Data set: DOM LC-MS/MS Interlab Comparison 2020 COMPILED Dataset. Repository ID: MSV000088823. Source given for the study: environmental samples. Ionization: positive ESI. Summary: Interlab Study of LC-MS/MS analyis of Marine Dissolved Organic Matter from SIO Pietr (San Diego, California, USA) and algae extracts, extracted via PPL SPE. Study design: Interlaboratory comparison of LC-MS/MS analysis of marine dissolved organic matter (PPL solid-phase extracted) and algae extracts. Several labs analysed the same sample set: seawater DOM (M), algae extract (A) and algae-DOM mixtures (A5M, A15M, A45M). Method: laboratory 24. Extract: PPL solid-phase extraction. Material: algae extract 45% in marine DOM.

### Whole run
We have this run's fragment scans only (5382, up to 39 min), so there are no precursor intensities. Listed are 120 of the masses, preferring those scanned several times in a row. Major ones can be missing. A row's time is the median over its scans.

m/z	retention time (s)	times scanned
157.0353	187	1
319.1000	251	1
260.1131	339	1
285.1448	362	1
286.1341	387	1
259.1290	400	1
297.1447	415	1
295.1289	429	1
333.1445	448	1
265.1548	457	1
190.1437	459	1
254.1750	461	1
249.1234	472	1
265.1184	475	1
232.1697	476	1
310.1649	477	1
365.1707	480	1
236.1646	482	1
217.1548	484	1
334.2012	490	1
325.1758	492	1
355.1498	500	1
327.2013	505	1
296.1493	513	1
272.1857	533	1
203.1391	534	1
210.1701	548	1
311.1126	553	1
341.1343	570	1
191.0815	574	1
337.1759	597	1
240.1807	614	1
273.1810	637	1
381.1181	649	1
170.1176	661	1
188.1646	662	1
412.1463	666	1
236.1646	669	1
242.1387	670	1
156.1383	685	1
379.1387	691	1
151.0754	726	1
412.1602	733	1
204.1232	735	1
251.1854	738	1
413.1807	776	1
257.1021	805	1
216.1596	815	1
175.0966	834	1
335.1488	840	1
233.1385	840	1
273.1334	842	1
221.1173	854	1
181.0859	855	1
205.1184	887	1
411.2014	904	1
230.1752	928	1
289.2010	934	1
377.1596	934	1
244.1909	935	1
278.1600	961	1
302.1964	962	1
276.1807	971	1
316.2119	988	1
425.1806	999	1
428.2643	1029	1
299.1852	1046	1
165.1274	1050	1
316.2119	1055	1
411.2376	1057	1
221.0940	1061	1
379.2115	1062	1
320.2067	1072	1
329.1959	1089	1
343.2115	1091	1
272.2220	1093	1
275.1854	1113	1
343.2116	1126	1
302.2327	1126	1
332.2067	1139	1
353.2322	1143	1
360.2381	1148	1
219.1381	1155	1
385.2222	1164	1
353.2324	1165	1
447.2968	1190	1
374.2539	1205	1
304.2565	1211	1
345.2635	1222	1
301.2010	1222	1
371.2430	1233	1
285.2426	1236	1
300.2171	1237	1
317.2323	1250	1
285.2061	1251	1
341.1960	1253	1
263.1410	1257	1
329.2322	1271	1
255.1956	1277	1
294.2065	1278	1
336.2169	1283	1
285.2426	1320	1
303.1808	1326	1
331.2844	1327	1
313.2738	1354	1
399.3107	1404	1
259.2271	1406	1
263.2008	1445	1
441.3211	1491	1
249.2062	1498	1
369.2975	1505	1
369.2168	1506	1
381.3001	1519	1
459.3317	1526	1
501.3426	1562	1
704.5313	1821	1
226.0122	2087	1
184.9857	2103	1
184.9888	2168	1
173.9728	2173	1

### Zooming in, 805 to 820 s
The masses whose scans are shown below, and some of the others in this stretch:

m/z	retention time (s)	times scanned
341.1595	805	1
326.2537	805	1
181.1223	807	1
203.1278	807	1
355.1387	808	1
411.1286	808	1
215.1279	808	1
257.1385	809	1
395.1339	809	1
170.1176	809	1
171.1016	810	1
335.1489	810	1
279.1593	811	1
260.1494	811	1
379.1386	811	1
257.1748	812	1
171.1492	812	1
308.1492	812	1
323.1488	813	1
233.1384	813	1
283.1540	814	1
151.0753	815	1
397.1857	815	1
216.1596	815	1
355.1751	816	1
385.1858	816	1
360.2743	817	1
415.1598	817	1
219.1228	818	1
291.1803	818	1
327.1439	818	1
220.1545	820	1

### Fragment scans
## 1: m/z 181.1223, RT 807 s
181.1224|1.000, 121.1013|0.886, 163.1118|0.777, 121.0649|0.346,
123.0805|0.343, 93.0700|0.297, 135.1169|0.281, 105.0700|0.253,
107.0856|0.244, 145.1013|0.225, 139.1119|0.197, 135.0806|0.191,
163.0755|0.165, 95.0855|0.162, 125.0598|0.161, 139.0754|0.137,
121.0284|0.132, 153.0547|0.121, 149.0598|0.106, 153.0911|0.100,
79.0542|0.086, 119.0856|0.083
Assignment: Composition C11H17O2+; not identified further. Confidence 1.00.
Peak formulas, by exact mass:
  79.0542 = C6H7+
  93.0700 = C7H9+
  95.0855 = C7H11+
  105.0700 = C8H9+
  107.0856 = C8H11+
  119.0856 = C9H11+
  121.0649 = C8H9O+
  121.1013 = C9H13+
  123.0805 = C8H11O+
  125.0598 = C7H9O2+
  135.0806 = C9H11O+
  135.1169 = C10H15+
  139.0754 = C8H11O2+
  139.1119 = C9H15O+
  145.1013 = C11H13+
  153.0911 = C9H13O2+
  163.1118 = C11H15O+
  181.1224 = precursor

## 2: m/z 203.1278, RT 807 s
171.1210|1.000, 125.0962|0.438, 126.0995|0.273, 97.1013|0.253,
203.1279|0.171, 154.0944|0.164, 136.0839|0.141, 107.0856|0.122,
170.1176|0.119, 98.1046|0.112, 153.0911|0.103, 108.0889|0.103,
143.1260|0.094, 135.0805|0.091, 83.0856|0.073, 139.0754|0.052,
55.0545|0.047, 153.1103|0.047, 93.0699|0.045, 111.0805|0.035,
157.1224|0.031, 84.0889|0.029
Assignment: Composition C10H19O4+; not identified further. Some main peaks are unassigned, so the spectrum may be mixed.

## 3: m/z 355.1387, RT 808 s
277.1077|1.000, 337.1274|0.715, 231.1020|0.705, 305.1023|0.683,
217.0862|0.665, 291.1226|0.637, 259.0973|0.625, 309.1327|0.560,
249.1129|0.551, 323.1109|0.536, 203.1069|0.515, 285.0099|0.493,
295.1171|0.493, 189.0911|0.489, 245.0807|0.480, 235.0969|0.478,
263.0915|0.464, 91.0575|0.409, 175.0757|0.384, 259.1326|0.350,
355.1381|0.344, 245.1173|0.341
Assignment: Ion C17H23O8+, likely [M+H]+ of C17H22O8; structure open. Confidence 0.98.
Peak formulas, by exact mass:
  175.0757 = C11H11O2+
  189.0911 = C12H13O2+
  203.1069 = C13H15O2+
  217.0862 = C13H13O3+
  231.1020 = C14H15O3+
  235.0969 = C13H15O4+
  245.0807 = C14H13O4+
  245.1173 = C15H17O3+
  249.1129 = C14H17O4+
  259.0973 = C15H15O4+
  259.1326 = C16H19O3+
  263.0915 = C14H15O5+
  277.1077 = C15H17O5+
  291.1226 = C16H19O5+
  295.1171 = C15H19O6+
  305.1023 = C16H17O6+
  309.1327 = C16H21O6+
  355.1381 = precursor

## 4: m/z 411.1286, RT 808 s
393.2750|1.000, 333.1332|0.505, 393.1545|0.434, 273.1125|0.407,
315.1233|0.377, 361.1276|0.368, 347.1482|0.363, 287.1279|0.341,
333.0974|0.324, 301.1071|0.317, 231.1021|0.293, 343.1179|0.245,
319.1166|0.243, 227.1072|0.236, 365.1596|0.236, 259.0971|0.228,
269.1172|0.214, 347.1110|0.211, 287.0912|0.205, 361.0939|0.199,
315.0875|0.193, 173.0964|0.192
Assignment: Ion C19H23O10+, likely [M+H]+ of C19H22O10; structure open. Confidence 0.83.
Peak formulas, by exact mass:
  173.0964 = C12H13O+
  227.1072 = C15H15O2+
  231.1021 = C14H15O3+
  259.0971 = C15H15O4+
  269.1172 = C17H17O3+
  273.1125 = C16H17O4+
  287.0912 = C16H15O5+
  287.1279 = C17H19O4+
  301.1071 = C17H17O5+
  315.0875 = C17H15O6+
  315.1233 = C18H19O5+
  333.0974 = C17H17O7+
  333.1332 = C18H21O6+

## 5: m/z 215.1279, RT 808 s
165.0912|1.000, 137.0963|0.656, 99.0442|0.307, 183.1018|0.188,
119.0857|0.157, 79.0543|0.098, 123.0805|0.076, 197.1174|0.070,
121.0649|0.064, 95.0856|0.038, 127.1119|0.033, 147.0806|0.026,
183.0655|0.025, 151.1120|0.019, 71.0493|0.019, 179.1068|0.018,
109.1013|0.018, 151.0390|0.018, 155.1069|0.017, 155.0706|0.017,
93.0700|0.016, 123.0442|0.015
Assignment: Composition C11H19O4+; not identified further. Confidence 1.00.
Peak formulas, by exact mass:
  79.0543 = C6H7+
  99.0442 = C5H7O2+
  119.0857 = C9H11+
  121.0649 = C8H9O+
  123.0805 = C8H11O+
  137.0963 = C9H13O+
  165.0912 = C10H13O2+
  183.1018 = C10H15O3+
  197.1174 = C11H17O3+

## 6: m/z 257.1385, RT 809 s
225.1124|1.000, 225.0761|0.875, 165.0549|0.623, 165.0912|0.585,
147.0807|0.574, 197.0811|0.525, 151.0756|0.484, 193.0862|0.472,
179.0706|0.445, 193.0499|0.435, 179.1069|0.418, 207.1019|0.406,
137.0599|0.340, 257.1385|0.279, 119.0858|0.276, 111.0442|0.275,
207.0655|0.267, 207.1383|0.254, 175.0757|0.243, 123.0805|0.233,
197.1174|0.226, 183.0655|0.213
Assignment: Ion C13H21O5+, likely [M+H]+ of C13H20O5; structure open. Confidence 0.86.
Peak formulas, by exact mass:
  111.0442 = C6H7O2+
  119.0858 = C9H11+
  123.0805 = C8H11O+
  137.0599 = C8H9O2+
  147.0807 = C10H11O+
  151.0756 = C9H11O2+
  165.0912 = C10H13O2+
  175.0757 = C11H11O2+
  179.0706 = C10H11O3+
  179.1069 = C11H15O2+
  183.0655 = C9H11O4+
  193.0862 = C11H13O3+
  197.0811 = C10H13O4+
  197.1174 = C11H17O3+
  207.1019 = C12H15O3+
  225.1124 = C12H17O4+
  257.1385 = precursor

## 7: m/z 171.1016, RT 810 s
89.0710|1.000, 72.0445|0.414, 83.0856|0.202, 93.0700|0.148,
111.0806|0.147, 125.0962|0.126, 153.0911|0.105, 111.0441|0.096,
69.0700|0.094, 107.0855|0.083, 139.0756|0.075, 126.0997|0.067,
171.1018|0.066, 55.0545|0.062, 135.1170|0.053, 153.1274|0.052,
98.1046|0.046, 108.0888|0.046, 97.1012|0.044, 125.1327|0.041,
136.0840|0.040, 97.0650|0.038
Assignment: Ion C9H15O3+, likely [M+H]+ of C9H14O3; structure open.

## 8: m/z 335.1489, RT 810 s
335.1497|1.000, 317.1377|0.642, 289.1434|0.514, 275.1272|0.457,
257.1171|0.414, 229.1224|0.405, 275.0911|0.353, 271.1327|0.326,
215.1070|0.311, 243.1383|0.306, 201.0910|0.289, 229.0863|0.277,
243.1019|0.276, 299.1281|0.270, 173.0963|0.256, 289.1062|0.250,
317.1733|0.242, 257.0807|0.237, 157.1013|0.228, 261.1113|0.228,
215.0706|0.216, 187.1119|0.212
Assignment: Composition C18H23O6+; not identified further. Confidence 1.00.
Peak formulas, by exact mass:
  157.1013 = C12H13+
  173.0963 = C12H13O+
  187.1119 = C13H15O+
  201.0910 = C13H13O2+
  215.0706 = C13H11O3+
  215.1070 = C14H15O2+
  229.0863 = C14H13O3+
  229.1224 = C15H17O2+
  243.1019 = C15H15O3+
  243.1383 = C16H19O2+
  257.0807 = C15H13O4+
  257.1171 = C16H17O3+
  271.1327 = C17H19O3+
  275.0911 = C15H15O5+
  275.1272 = C16H19O4+
  289.1434 = C17H21O4+
  299.1281 = C18H19O4+
  335.1497 = precursor

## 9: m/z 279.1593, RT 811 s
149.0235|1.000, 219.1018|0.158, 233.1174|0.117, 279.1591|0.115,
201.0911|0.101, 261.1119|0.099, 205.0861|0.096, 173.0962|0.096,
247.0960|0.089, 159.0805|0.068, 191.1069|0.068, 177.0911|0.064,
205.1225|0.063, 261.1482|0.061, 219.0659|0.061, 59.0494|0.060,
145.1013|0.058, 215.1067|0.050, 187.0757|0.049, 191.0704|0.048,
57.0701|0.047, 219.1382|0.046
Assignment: [M+H]+ of C16H22O4; probably Dibutyl phthalate, CCCCOC(=O)c1ccccc1C(=O)OCCCC or a near isomer. Confidence 0.77.
Peak formulas, by exact mass:
  57.0701 = C4H9+
  59.0494 = C3H7O+
  145.1013 = C11H13+
  149.0235 = C8H5O3+
  159.0805 = C11H11O+
  173.0962 = C12H13O+
  177.0911 = C11H13O2+
  191.0704 = C11H11O3+
  191.1069 = C12H15O2+
  201.0911 = C13H13O2+
  205.0861 = C12H13O3+
  205.1225 = C13H17O2+
  215.1067 = C14H15O2+
  219.1018 = C13H15O3+
  219.1382 = C14H19O2+
  233.1174 = C14H17O3+
  261.1482 = C16H21O3+
  279.1591 = precursor

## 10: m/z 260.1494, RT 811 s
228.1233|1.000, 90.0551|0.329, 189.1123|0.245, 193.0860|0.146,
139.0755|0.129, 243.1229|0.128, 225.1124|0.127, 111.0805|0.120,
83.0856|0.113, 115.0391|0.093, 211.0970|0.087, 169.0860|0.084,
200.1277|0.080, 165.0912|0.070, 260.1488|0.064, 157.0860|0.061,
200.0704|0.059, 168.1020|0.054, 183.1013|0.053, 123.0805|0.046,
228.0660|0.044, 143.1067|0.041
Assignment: Composition C12H22NO5+; not identified further. Confidence 1.00. Likely class: Carboxylic acids and derivatives.
Peak formulas, by exact mass:
  83.0856 = C6H11+
  90.0551 = C3H8NO2+
  111.0805 = C7H11O+
  115.0391 = C5H7O3+
  123.0805 = C8H11O+
  139.0755 = C8H11O2+
  143.1067 = C8H15O2+
  157.0860 = C8H13O3+
  165.0912 = C10H13O2+
  168.1020 = C9H14NO2+
  169.0860 = C9H13O3+
  183.1013 = C10H15O3+
  189.1123 = C9H17O4+
  193.0860 = C11H13O3+
  200.1277 = C10H18NO3+
  211.0970 = C11H15O4+
  225.1124 = C12H17O4+
  228.1233 = C11H18NO4+
  243.1229 = C12H19O5+
  260.1488 = precursor

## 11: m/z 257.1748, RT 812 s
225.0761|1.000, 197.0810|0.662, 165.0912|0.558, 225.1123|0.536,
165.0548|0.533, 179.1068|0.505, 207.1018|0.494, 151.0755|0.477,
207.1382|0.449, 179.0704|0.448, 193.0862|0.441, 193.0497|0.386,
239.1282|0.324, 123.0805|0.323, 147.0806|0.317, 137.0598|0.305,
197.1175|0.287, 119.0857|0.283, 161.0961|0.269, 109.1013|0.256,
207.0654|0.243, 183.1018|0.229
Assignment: Composition C14H25O4+; not identified further. This ion alone may not settle the call. Some main peaks are unassigned, so the spectrum may be mixed.

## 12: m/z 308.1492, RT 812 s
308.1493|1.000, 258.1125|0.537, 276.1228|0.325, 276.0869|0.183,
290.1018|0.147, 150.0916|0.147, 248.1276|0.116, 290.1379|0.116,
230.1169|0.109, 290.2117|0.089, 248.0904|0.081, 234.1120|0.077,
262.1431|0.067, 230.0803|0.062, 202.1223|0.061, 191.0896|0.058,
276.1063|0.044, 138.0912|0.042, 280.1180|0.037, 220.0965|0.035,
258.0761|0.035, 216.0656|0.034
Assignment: Ion C16H22NO5+, likely [M+H]+ of C16H21NO5; structure open. Confidence 0.87.
Peak formulas, by exact mass:
  138.0912 = C8H12NO+
  150.0916 = C9H12NO+
  202.1223 = C13H16NO+
  220.0965 = C12H14NO3+
  230.1169 = C14H16NO2+
  234.1120 = C13H16NO3+
  248.1276 = C14H18NO3+
  258.1125 = C15H16NO3+
  262.1431 = C15H20NO3+
  276.1228 = C15H18NO4+
  280.1180 = C14H18NO5+
  308.1493 = precursor

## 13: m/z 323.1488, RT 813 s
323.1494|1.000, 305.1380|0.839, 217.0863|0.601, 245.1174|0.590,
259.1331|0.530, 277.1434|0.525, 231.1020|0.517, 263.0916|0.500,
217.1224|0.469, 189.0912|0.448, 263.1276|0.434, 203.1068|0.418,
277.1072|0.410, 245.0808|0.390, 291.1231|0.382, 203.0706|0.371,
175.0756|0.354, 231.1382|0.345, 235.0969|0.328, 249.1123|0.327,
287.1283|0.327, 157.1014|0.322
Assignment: Ion C17H23O6+, likely [M+H]+ of C17H22O6; structure open. Confidence 0.86.
Peak formulas, by exact mass:
  157.1014 = C12H13+
  175.0756 = C11H11O2+
  189.0912 = C12H13O2+
  203.0706 = C12H11O3+
  203.1068 = C13H15O2+
  217.0863 = C13H13O3+
  217.1224 = C14H17O2+
  231.1020 = C14H15O3+
  231.1382 = C15H19O2+
  235.0969 = C13H15O4+
  245.0808 = C14H13O4+
  245.1174 = C15H17O3+
  249.1123 = C14H17O4+
  259.1331 = C16H19O3+
  263.0916 = C14H15O5+
  263.1276 = C15H19O4+
  277.1072 = C15H17O5+
  277.1434 = C16H21O4+
  287.1283 = C17H19O4+
  291.1231 = C16H19O5+
  305.1380 = C17H21O5+
  323.1494 = precursor

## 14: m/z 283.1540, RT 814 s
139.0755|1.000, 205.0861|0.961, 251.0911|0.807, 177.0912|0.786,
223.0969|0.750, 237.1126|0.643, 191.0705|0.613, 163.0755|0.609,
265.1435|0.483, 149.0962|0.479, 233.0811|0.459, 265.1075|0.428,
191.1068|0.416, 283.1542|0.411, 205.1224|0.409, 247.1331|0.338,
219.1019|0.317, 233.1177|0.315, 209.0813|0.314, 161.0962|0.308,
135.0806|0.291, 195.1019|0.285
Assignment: Ion C15H23O5+, likely [M+H]+ of C15H22O5; structure open. Confidence 0.95.
Peak formulas, by exact mass:
  135.0806 = C9H11O+
  139.0755 = C8H11O2+
  149.0962 = C10H13O+
  161.0962 = C11H13O+
  163.0755 = C10H11O2+
  177.0912 = C11H13O2+
  191.1068 = C12H15O2+
  195.1019 = C11H15O3+
  205.0861 = C12H13O3+
  205.1224 = C13H17O2+
  209.0813 = C11H13O4+
  219.1019 = C13H15O3+
  223.0969 = C12H15O4+
  233.1177 = C14H17O3+
  237.1126 = C13H17O4+
  247.1331 = C15H19O3+
  265.1435 = C15H21O4+
  283.1542 = precursor

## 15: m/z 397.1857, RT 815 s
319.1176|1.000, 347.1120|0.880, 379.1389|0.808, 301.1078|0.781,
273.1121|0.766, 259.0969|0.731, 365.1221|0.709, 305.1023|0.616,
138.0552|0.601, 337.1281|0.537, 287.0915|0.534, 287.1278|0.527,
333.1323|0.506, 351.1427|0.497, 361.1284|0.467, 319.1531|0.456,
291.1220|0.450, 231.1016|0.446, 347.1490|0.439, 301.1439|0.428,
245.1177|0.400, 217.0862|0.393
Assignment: Ion C20H29O8+, likely [M+H]+ of C20H28O8; structure open.

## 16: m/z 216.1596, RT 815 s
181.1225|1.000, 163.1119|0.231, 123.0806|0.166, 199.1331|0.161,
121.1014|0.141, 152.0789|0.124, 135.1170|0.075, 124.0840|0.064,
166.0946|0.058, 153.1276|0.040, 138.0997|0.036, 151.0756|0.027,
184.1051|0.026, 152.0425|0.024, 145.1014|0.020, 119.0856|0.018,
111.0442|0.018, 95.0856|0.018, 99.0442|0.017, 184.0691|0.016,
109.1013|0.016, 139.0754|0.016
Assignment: Ion C11H22NO3+, likely [M+NH4]+ of C11H18O3; structure open. Confidence 0.94.
Peak formulas, by exact mass:
  121.1014 = C9H13+
  123.0806 = C8H11O+
  135.1170 = C10H15+
  153.1276 = C10H17O+
  163.1119 = C11H15O+
  181.1225 = C11H17O2+
  199.1331 = C11H19O3+
Ranked candidates for C11H18O3 [M+NH4]+:
  5-(6-oxoheptyl)oxolan-2-one, CC(=O)CCCCCC1CCC(=O)O1 (30%)
  undecane-2,5,10-trione, CC(=O)CCCCC(=O)CCC(C)=O (12%)
  CC(=O)CCCCC1OC(=O)CC1C (in silico) (4%)
  none of these (54%)

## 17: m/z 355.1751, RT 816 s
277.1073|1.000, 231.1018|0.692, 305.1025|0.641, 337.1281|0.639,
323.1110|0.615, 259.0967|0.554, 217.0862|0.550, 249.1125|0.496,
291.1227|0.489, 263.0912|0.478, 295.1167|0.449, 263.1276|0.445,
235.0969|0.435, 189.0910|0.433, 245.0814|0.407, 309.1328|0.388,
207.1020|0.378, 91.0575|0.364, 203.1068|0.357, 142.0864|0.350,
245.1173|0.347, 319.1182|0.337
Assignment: Ion C18H27O7+, likely [M+H]+ of C18H26O7; structure open. Confidence 0.90.
Peak formulas, by exact mass:
  189.0910 = C12H13O2+
  203.1068 = C13H15O2+
  207.1020 = C12H15O3+
  235.0969 = C13H15O4+
  245.1173 = C15H17O3+
  249.1125 = C14H17O4+
  259.0967 = C15H15O4+
  263.1276 = C15H19O4+
  277.1073 = C15H17O5+
  291.1227 = C16H19O5+
  309.1328 = C16H21O6+

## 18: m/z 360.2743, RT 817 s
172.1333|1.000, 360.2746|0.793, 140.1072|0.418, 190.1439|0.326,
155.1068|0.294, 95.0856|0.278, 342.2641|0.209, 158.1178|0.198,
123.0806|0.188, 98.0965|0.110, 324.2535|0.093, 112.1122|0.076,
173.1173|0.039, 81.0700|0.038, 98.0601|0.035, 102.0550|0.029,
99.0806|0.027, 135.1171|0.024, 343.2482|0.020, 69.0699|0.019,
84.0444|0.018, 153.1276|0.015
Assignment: Composition C19H38NO5+; not identified further. Confidence 1.00.
Peak formulas, by exact mass:
  95.0856 = C7H11+
  98.0965 = C6H12N+
  112.1122 = C7H14N+
  123.0806 = C8H11O+
  140.1072 = C8H14NO+
  155.1068 = C9H15O2+
  158.1178 = C8H16NO2+
  172.1333 = C9H18NO2+
  190.1439 = C9H20NO3+
  324.2535 = C19H34NO3+
  342.2641 = C19H36NO4+
  360.2746 = precursor

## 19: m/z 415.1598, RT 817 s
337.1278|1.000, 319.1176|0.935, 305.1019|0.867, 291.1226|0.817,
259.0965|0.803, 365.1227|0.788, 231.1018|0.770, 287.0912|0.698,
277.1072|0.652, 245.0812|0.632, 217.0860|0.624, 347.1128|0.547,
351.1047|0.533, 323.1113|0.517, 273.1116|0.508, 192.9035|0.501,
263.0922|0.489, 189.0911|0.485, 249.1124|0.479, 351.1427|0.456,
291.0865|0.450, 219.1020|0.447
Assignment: Ion C19H27O10+, likely [M+H]+ of C19H26O10; structure open. Confidence 0.79.
Peak formulas, by exact mass:
  189.0911 = C12H13O2+
  217.0860 = C13H13O3+
  219.1020 = C13H15O3+
  231.1018 = C14H15O3+
  249.1124 = C14H17O4+
  263.0922 = C14H15O5+
  273.1116 = C16H17O4+
  277.1072 = C15H17O5+
  287.0912 = C16H15O5+
  291.1226 = C16H19O5+
  305.1019 = C16H17O6+
  319.1176 = C17H19O6+
  337.1278 = C17H21O7+
  347.1128 = C18H19O7+
  365.1227 = C18H21O8+

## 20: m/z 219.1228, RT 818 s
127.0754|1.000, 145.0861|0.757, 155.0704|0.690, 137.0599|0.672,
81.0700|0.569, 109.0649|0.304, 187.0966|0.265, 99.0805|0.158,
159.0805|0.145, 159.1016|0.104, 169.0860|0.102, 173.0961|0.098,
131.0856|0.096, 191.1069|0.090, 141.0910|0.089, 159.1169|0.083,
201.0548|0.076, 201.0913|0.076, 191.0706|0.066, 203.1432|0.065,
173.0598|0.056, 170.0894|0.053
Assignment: Ion C10H19O5+, likely [M+H]+ of C10H18O5; structure open. Confidence 0.98.
Peak formulas, by exact mass:
  81.0700 = C6H9+
  99.0805 = C6H11O+
  109.0649 = C7H9O+
  127.0754 = C7H11O2+
  137.0599 = C8H9O2+
  141.0910 = C8H13O2+
  145.0861 = C7H13O3+
  155.0704 = C8H11O3+
  159.1016 = C8H15O3+
  169.0860 = C9H13O3+
  187.0966 = C9H15O4+
Ranked candidates for C10H18O5 [M+H]+:
  dimethyl 2-hydroxyoctanedioate, COC(=O)CCCCCC(O)C(=O)OC (30%)
  none of these (70%)

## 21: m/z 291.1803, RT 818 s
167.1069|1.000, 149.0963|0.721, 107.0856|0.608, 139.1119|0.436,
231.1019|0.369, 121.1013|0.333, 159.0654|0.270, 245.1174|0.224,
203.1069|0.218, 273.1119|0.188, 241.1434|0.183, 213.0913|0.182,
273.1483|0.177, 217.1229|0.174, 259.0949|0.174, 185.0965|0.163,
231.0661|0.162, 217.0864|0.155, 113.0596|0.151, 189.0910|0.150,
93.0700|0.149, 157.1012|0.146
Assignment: Fragments with one fitting formula: 159.0654 C7H11O4+, 139.1119 C9H15O+, 113.0596 C6H9O2+. Candidate ion formulas, none certain: C14H27O6+, score 0.22. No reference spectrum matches.

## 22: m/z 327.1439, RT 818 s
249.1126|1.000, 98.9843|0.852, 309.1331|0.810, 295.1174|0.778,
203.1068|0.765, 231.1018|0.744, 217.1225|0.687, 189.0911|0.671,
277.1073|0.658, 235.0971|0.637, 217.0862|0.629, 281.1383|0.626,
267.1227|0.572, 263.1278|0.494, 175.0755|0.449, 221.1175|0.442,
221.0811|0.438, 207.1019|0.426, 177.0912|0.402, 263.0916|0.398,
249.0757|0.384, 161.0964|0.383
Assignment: Ion C16H23O7+, likely [M+H]+ of C16H22O7; structure open. Confidence 0.87.
Peak formulas, by exact mass:
  161.0964 = C11H13O+
  175.0755 = C11H11O2+
  177.0912 = C11H13O2+
  189.0911 = C12H13O2+
  203.1068 = C13H15O2+
  207.1019 = C12H15O3+
  217.0862 = C13H13O3+
  217.1225 = C14H17O2+
  221.0811 = C12H13O4+
  221.1175 = C13H17O3+
  231.1018 = C14H15O3+
  235.0971 = C13H15O4+
  249.0757 = C13H13O5+
  249.1126 = C14H17O4+
  263.0916 = C14H15O5+
  263.1278 = C15H19O4+
  267.1227 = C14H19O5+
  277.1073 = C15H17O5+
  281.1383 = C15H21O5+
  295.1174 = C15H19O6+
  309.1331 = C16H21O6+

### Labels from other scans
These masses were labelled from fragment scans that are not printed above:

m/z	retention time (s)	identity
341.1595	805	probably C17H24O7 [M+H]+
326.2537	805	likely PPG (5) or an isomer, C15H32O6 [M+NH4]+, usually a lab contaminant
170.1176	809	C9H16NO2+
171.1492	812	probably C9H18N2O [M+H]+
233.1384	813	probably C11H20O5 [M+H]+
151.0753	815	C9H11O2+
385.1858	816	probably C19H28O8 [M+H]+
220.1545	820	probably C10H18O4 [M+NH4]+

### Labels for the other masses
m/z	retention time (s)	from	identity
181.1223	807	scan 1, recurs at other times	C11H17O2+ (perhaps background, or a peak's tail)
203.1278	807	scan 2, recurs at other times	probably C10H19O4+ (the spectrum may be mixed) (perhaps background, or a peak's tail)
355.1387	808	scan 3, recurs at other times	probably C17H22O8 [M+H]+ (perhaps background, or a peak's tail)
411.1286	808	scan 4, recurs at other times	probably C19H22O10 [M+H]+ (perhaps background, or a peak's tail)
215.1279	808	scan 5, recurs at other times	C11H19O4+ (perhaps background, or a peak's tail)
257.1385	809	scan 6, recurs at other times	probably C13H20O5 [M+H]+ (perhaps background, or a peak's tail)
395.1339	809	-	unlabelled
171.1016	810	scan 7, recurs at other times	probably C9H14O3 [M+H]+ (perhaps background, or a peak's tail)
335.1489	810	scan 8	C18H23O6+
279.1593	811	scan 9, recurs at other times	likely Dibutyl phthalate or an isomer, C16H22O4 [M+H]+, usually a lab contaminant (perhaps background, or a peak's tail)
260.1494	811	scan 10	C12H22NO5+
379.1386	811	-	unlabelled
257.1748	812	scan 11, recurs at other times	probably C14H25O4+ (the spectrum may be mixed) (perhaps background, or a peak's tail)
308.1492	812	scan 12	probably C16H21NO5 [M+H]+
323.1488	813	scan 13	probably C17H22O6 [M+H]+
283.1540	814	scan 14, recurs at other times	probably C15H22O5 [M+H]+ (perhaps background, or a peak's tail)
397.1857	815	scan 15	probably C20H28O8 [M+H]+
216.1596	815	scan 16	probably C11H18O3 [M+NH4]+
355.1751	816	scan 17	probably C18H26O7 [M+H]+
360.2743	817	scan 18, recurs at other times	C19H38NO5+ (perhaps background, or a peak's tail)
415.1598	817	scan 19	probably C19H26O10 [M+H]+
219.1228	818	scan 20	probably C10H18O5 [M+H]+
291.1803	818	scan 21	unlabelled
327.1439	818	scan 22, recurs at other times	probably C16H22O7 [M+H]+ (perhaps background, or a peak's tail)